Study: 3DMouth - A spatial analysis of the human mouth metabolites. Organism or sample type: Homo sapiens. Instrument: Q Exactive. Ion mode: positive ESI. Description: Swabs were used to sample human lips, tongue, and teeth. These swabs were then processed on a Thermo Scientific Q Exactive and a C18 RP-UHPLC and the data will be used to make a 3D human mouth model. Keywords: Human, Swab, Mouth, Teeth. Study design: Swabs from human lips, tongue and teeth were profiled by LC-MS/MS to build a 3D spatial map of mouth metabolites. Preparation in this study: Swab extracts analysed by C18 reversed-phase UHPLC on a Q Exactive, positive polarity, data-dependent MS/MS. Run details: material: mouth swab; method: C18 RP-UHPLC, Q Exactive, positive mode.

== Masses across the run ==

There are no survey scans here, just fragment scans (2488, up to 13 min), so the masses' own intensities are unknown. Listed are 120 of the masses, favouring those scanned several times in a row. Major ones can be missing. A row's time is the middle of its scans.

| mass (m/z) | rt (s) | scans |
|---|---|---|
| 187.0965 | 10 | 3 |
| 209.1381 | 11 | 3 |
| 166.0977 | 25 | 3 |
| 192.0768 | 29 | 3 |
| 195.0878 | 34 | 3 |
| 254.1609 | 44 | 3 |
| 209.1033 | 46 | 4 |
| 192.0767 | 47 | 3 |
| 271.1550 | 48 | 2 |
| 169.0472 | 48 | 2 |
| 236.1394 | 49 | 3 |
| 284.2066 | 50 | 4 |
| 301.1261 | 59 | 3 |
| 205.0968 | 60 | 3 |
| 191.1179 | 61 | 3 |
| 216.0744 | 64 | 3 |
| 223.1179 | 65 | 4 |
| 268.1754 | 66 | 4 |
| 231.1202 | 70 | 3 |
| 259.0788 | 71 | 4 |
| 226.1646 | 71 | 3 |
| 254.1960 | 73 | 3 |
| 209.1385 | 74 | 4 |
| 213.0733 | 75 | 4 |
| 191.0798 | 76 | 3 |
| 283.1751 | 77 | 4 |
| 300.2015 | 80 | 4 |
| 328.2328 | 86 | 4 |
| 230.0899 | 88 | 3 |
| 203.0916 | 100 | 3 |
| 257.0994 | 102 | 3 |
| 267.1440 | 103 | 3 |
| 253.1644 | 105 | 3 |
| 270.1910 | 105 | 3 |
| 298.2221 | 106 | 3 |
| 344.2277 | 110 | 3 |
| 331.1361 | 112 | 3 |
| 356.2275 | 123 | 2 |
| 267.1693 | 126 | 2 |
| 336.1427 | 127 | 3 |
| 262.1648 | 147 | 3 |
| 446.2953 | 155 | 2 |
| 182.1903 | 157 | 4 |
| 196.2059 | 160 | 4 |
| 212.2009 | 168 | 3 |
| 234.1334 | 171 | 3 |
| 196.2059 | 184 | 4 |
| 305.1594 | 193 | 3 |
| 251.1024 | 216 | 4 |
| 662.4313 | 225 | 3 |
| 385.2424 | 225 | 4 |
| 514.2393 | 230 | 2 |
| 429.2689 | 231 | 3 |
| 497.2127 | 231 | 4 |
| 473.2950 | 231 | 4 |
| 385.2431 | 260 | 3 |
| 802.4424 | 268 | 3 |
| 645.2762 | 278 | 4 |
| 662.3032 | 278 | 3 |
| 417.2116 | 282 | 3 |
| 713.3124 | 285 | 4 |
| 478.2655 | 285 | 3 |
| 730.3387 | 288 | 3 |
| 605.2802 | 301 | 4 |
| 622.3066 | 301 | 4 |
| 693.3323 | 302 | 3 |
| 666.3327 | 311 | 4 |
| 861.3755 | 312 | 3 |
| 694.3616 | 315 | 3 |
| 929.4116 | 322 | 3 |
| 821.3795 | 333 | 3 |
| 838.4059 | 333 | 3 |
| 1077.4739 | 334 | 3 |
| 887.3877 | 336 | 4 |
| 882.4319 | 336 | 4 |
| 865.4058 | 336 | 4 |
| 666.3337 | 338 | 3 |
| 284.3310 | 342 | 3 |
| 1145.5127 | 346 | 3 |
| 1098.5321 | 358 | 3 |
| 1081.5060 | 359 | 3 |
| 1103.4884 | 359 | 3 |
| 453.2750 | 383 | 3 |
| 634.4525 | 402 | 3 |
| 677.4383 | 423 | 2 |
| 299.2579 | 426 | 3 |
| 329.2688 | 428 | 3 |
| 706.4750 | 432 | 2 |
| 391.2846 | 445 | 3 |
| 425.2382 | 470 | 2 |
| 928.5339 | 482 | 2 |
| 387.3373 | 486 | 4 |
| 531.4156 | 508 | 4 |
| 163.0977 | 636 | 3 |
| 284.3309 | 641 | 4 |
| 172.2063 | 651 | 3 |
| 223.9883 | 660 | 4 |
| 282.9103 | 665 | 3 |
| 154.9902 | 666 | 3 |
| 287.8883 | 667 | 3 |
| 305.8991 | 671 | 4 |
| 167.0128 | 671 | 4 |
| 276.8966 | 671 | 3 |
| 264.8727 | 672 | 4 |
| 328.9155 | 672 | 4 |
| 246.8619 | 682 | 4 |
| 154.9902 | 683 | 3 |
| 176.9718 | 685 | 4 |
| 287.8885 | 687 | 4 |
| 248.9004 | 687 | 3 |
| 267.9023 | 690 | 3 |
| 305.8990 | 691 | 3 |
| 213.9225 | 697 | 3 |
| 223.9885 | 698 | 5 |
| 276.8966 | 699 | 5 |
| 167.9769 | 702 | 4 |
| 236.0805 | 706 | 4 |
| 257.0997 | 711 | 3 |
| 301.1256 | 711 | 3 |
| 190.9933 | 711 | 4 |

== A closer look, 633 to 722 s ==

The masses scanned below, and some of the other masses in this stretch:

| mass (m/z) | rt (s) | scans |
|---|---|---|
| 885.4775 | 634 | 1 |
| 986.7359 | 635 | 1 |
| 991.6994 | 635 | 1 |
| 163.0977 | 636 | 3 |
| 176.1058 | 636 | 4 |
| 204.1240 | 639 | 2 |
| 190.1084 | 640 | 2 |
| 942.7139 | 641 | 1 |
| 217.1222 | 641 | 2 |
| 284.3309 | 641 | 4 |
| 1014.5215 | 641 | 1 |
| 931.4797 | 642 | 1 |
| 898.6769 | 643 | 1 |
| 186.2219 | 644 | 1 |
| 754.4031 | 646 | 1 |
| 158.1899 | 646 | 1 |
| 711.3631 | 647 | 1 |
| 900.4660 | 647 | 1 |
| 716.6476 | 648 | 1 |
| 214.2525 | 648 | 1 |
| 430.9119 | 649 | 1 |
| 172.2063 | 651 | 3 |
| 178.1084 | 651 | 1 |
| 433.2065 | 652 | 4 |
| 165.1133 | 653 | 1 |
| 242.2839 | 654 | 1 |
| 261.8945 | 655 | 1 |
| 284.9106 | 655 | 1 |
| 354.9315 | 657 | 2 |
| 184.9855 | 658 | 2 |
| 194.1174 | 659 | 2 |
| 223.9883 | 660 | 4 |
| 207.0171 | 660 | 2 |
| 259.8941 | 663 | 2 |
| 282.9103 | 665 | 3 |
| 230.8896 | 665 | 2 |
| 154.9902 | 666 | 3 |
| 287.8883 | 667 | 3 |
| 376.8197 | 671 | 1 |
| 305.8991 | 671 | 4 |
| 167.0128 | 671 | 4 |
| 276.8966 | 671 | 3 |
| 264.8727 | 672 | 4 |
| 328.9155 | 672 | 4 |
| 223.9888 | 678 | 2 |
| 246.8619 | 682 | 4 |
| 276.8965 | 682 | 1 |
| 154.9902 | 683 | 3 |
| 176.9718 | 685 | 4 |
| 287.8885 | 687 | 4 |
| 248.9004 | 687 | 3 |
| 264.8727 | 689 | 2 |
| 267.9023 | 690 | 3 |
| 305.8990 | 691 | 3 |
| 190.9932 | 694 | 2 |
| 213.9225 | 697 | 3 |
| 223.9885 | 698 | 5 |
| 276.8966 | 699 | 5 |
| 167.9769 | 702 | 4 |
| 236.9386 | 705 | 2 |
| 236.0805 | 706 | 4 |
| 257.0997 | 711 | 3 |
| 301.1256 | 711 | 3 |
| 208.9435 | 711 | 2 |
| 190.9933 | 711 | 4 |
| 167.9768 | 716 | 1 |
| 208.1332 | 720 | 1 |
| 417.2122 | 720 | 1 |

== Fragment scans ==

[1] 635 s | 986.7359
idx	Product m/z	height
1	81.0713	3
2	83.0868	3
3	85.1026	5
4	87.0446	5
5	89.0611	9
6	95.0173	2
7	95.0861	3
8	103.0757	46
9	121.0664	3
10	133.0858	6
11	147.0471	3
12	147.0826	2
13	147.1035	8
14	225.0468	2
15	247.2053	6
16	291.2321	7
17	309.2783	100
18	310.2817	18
Low-mass fragments fit 103.0757 C5H11O2+, 87.0446 C4H7O2+. Formula: undetermined. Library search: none.

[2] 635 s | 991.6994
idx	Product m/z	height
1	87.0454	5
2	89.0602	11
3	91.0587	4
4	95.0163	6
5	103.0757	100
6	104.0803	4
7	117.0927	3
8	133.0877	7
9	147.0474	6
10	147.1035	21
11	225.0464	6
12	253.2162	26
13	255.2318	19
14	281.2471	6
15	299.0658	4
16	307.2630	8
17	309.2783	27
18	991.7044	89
Low-mass fragments fit 103.0757 C5H11O2+, 89.0602 C4H9O2+. Formula: undetermined. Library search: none.

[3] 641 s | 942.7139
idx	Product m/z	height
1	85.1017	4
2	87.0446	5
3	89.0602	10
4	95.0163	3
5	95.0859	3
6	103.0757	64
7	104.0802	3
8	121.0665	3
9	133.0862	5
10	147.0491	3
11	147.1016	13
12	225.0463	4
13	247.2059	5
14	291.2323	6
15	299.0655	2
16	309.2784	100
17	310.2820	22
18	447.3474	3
Low-mass fragments fit 103.0757 C5H11O2+, 89.0602 C4H9O2+, 87.0446 C4H7O2+. Formula: undetermined. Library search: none.

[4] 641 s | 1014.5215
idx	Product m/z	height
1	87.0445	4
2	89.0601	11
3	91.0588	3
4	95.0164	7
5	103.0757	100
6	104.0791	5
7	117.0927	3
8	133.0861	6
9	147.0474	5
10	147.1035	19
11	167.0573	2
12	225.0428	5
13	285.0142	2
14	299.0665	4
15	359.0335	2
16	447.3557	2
Low-mass fragments fit 103.0757 C5H11O2+, 89.0601 C4H9O2+. Formula: undetermined. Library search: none.

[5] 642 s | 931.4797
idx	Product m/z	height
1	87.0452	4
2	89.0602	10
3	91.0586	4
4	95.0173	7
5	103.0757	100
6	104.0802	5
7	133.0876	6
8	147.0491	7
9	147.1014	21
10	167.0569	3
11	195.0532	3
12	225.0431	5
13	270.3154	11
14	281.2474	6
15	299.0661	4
Low-mass fragments fit 103.0757 C5H11O2+, 89.0602 C4H9O2+. Formula: undetermined. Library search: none.

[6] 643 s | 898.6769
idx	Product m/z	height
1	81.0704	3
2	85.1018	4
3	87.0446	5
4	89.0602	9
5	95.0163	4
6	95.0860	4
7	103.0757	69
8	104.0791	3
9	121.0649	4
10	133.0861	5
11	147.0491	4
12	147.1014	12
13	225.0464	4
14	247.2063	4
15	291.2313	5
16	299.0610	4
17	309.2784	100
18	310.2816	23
Low-mass fragments fit 103.0757 C5H11O2+, 89.0602 C4H9O2+, 87.0446 C4H7O2+. Formula: undetermined. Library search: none.

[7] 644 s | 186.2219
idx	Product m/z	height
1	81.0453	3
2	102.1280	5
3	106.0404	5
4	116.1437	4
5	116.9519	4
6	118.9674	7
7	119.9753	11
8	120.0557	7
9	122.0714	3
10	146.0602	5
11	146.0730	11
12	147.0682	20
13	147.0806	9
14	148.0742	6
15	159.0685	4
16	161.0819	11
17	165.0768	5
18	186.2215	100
Tentative composition C12H28N+. Possibly formed in the source.

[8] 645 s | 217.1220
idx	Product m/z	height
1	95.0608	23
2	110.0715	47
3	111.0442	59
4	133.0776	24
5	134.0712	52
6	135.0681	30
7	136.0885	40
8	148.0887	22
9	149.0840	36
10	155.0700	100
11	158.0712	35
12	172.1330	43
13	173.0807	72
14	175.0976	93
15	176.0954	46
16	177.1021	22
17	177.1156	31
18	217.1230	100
Low-mass fragments fit 158.0712 C9H8N3+, 111.0442 C6H7O2+, 110.0715 C5H8N3+, 95.0608 C5H7N2+. Often a marker: 110.0715 (histidine immonium); isomers are possible. Formula: undetermined. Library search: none.

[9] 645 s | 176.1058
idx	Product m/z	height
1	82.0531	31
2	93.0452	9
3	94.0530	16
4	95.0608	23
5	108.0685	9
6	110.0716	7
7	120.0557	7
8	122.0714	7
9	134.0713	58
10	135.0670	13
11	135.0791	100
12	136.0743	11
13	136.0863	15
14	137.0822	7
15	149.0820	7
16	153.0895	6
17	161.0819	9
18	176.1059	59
Low-mass fragments fit 135.0670 C6H7N4+, 134.0713 C7H8N3+, 122.0714 C6H8N3+, 120.0557 C6H6N3+, 110.0716 C5H8N3+. Formula: undetermined. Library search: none.

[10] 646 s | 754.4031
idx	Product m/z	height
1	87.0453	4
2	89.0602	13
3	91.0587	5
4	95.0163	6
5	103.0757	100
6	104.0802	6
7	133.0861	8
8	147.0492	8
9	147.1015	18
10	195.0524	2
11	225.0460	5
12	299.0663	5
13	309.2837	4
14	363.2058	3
Low-mass fragments fit 103.0757 C5H11O2+, 89.0602 C4H9O2+. Formula: undetermined. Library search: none.

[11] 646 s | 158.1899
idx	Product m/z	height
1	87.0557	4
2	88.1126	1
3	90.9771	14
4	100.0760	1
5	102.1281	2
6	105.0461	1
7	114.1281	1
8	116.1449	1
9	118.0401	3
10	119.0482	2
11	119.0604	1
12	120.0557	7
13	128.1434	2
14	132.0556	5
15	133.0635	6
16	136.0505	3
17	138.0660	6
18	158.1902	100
Reads as inorganic or metal-containing ion. A better scan would help confirm this. (p = 0.78)

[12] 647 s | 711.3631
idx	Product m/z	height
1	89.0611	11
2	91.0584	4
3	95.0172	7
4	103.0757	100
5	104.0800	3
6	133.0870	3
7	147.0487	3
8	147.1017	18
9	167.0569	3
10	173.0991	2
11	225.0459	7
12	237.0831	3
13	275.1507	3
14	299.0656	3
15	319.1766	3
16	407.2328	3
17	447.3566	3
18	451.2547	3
Low-mass fragments fit 147.1017 C7H15O3+, 103.0757 C5H11O2+. Formula: undetermined. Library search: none.

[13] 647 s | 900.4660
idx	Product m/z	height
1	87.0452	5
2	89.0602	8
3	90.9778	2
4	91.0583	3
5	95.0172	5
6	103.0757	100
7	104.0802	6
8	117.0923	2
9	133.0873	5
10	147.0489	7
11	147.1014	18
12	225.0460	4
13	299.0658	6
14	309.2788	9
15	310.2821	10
Low-mass fragments fit 103.0757 C5H11O2+, 89.0602 C4H9O2+. Formula: undetermined. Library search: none.

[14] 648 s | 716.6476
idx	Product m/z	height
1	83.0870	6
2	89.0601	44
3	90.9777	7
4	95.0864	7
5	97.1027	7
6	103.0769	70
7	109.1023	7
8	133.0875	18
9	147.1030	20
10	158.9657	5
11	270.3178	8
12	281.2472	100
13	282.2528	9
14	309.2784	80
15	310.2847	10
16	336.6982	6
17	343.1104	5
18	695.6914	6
Low-mass fragments fit 95.0864 C7H11+, 89.0601 C4H9O2+. Often a marker: 89.0601 (polyethylene glycol unit); isomers are possible. Formula: undetermined. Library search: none.

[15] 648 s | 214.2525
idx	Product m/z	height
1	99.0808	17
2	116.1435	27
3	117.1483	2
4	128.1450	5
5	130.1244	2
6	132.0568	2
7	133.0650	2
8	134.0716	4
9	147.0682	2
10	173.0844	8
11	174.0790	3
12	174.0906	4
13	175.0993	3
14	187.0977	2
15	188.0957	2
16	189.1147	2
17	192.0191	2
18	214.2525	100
Tentative composition C14H32N+. A better scan would help confirm this.

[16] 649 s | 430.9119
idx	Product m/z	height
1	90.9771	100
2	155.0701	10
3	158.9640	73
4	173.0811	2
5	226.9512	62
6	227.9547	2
Reads as salt cluster ion. (p = 0.80)

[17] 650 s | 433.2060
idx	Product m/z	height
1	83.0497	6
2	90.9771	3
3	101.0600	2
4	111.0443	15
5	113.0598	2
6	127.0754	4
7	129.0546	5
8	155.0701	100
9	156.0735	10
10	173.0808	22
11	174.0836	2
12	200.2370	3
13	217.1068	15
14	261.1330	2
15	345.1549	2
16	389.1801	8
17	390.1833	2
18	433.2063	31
Tentatively 1,4,7,14,17,20-hexaoxacyclohexacosane-8,13,21,26-tetrone, O=C1CCCCC(=O)OCCOCCOC(=O)CCCCC(=O)OCCOCCO1 (C20H32O10, [M+H]+). (p = 0.67). Likely class: Carboxylic acids and derivatives.
Peak formulas, by exact mass: 433.2063 precursor | 389.1801 C18H29O9+ loss of C2H4O | 217.1068 C10H17O5+ | 173.0808 C8H13O4+ | 129.0546 C6H9O3+ | 127.0754 C7H11O2+ | 111.0443 C6H7O2+ | 83.0497 C5H7O+
Candidates for C20H32O10 [M+H]+, with the chance of each: 1,4,7,14,17,20-hexaoxacyclohexacosane-8,13,21,26-tetrone, O=C1CCCCC(=O)OCCOCCOC(=O)CCCCC(=O)OCCOCCO1, p=0.67 | other, p=0.33

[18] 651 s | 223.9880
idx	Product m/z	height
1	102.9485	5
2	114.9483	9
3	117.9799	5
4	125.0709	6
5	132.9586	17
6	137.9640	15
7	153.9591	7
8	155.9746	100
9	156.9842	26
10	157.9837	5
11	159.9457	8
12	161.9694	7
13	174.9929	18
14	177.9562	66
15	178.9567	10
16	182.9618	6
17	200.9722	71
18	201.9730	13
Reads as inorganic or metal-containing ion. (p = 0.80)

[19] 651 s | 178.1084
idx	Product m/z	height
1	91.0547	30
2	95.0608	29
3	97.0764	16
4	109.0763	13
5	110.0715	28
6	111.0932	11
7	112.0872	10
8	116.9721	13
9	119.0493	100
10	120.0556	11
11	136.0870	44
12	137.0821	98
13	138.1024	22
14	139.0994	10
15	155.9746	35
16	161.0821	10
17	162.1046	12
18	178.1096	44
The ion is C8H12N5+. (p = 1.00).
Peak formulas, by exact mass: 178.1096 precursor | 161.0821 C8H9N4+ loss of NH3 | 138.1024 C7H12N3+ loss of CN2 | 137.0821 C6H9N4+ loss of C2H3N | 136.0870 C7H10N3+ loss of CH2N2 | 112.0872 C5H10N3+ loss of C3H2N2 | 110.0715 C5H8N3+ loss of C3H4N2 | 109.0763 C6H9N2+ loss of C2H3N3 | 97.0764 C5H9N2+ loss of C3H3N3 | 95.0608 C5H7N2+ loss of C3H5N3

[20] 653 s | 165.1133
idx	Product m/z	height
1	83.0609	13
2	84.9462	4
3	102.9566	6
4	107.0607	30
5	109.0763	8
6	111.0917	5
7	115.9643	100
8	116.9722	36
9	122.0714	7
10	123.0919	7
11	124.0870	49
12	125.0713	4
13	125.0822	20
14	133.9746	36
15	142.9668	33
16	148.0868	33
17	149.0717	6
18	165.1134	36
Tentative composition C8H13N4+. Some main peaks are unassigned, so the spectrum may be mixed.

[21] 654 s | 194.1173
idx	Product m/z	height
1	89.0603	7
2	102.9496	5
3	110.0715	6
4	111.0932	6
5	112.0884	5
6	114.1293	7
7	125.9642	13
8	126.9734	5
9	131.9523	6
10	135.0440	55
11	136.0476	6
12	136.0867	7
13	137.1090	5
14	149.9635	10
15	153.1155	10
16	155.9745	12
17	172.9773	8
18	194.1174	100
Tentative composition C11H16NO2+.

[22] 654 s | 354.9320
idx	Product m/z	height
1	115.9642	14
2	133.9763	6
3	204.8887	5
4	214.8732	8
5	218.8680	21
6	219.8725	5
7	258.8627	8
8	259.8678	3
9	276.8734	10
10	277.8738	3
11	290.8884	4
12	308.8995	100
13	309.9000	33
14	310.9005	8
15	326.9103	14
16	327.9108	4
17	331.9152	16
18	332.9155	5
Reads as inorganic or metal-containing ion. (p = 0.80)

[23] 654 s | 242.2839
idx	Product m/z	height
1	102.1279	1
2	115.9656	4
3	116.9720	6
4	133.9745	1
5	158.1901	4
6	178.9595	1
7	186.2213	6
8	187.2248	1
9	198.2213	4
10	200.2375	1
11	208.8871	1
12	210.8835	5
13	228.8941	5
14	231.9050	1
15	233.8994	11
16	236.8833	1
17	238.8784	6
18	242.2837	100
Tentative composition C16H36N+.

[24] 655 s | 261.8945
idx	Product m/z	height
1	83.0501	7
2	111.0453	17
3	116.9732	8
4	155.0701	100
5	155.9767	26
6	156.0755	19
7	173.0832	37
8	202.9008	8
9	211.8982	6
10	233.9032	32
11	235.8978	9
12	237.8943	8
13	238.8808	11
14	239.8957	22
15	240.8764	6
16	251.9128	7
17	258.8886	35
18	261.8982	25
Reads as inorganic or metal-containing ion. (p = 0.80)

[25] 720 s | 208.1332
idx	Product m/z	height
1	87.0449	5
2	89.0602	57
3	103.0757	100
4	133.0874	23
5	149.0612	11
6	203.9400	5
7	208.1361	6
The ion is C12H18NO2+. (p = 0.93).
Peak formulas, by exact mass: 208.1361 precursor | 103.0757 C5H11O2+ loss of C7H7N | 87.0449 C4H7O2+ loss of C8H11N

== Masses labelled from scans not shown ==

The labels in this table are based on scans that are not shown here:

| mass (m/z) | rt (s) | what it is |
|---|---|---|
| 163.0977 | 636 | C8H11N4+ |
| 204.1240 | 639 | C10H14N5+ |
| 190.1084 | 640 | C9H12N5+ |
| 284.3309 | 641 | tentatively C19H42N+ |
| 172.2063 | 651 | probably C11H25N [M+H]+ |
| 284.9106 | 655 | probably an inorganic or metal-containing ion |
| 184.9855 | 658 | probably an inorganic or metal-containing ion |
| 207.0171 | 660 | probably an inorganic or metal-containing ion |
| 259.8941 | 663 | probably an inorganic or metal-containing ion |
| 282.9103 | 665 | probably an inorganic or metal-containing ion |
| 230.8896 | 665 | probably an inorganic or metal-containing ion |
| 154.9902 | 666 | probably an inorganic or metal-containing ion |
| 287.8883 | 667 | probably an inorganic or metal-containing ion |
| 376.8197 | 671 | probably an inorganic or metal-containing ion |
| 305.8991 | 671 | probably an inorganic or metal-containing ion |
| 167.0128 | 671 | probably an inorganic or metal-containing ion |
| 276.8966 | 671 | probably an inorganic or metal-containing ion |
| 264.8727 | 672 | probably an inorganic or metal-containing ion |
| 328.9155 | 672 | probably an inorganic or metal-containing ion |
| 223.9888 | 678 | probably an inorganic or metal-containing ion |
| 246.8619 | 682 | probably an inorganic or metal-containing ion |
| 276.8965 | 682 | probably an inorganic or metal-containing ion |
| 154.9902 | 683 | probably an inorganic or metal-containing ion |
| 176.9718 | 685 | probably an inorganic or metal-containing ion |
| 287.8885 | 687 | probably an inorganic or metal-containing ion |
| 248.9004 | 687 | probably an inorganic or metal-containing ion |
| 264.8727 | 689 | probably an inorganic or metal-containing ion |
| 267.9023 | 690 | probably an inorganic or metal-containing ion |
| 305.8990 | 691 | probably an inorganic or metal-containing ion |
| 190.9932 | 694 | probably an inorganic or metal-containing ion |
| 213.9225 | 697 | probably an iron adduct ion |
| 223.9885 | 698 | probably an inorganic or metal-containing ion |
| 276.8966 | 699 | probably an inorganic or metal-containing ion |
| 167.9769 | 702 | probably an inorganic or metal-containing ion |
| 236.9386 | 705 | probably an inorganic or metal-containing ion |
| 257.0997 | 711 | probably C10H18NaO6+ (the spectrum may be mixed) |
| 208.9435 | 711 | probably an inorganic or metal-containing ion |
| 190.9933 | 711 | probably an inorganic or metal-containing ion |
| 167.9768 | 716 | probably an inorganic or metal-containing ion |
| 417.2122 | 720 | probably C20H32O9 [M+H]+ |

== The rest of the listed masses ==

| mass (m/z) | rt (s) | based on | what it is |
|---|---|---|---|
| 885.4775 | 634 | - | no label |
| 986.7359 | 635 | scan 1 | no label |
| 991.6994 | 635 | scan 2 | no label |
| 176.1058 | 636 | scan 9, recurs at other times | no label (perhaps background, or a peak's tail) |
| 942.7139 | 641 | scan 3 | no label |
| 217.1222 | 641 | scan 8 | no label |
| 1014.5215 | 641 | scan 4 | no label |
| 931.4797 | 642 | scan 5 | no label |
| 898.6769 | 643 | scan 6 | no label |
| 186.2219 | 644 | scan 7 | tentatively C12H28N+ |
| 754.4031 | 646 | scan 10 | no label |
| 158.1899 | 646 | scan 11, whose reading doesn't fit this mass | no label |
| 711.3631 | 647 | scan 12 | no label |
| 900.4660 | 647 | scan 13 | no label |
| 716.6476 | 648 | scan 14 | no label |
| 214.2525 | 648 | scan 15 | tentatively C14H32N+ |
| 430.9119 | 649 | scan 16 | probably a salt cluster ion |
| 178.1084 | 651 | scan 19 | C8H12N5+ |
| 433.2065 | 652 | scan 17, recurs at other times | tentatively 1,4,7,14,17,20-hexaoxacyclohexacosane-8,13,21,26-tetrone, C20H32O10 [M+H]+, usually a lab contaminant (perhaps background, or a peak's tail) |
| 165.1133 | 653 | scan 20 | tentatively C8H13N4+ (the spectrum may be mixed) |
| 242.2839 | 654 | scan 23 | tentatively C16H36N+ |
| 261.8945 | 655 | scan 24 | probably an inorganic or metal-containing ion |
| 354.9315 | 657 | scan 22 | probably an inorganic or metal-containing ion |
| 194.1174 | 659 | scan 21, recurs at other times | tentatively C11H16NO2+ (perhaps background, or a peak's tail) |
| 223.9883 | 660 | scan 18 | probably an inorganic or metal-containing ion |
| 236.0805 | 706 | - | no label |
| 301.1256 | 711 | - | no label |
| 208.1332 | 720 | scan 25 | C12H18NO2+ |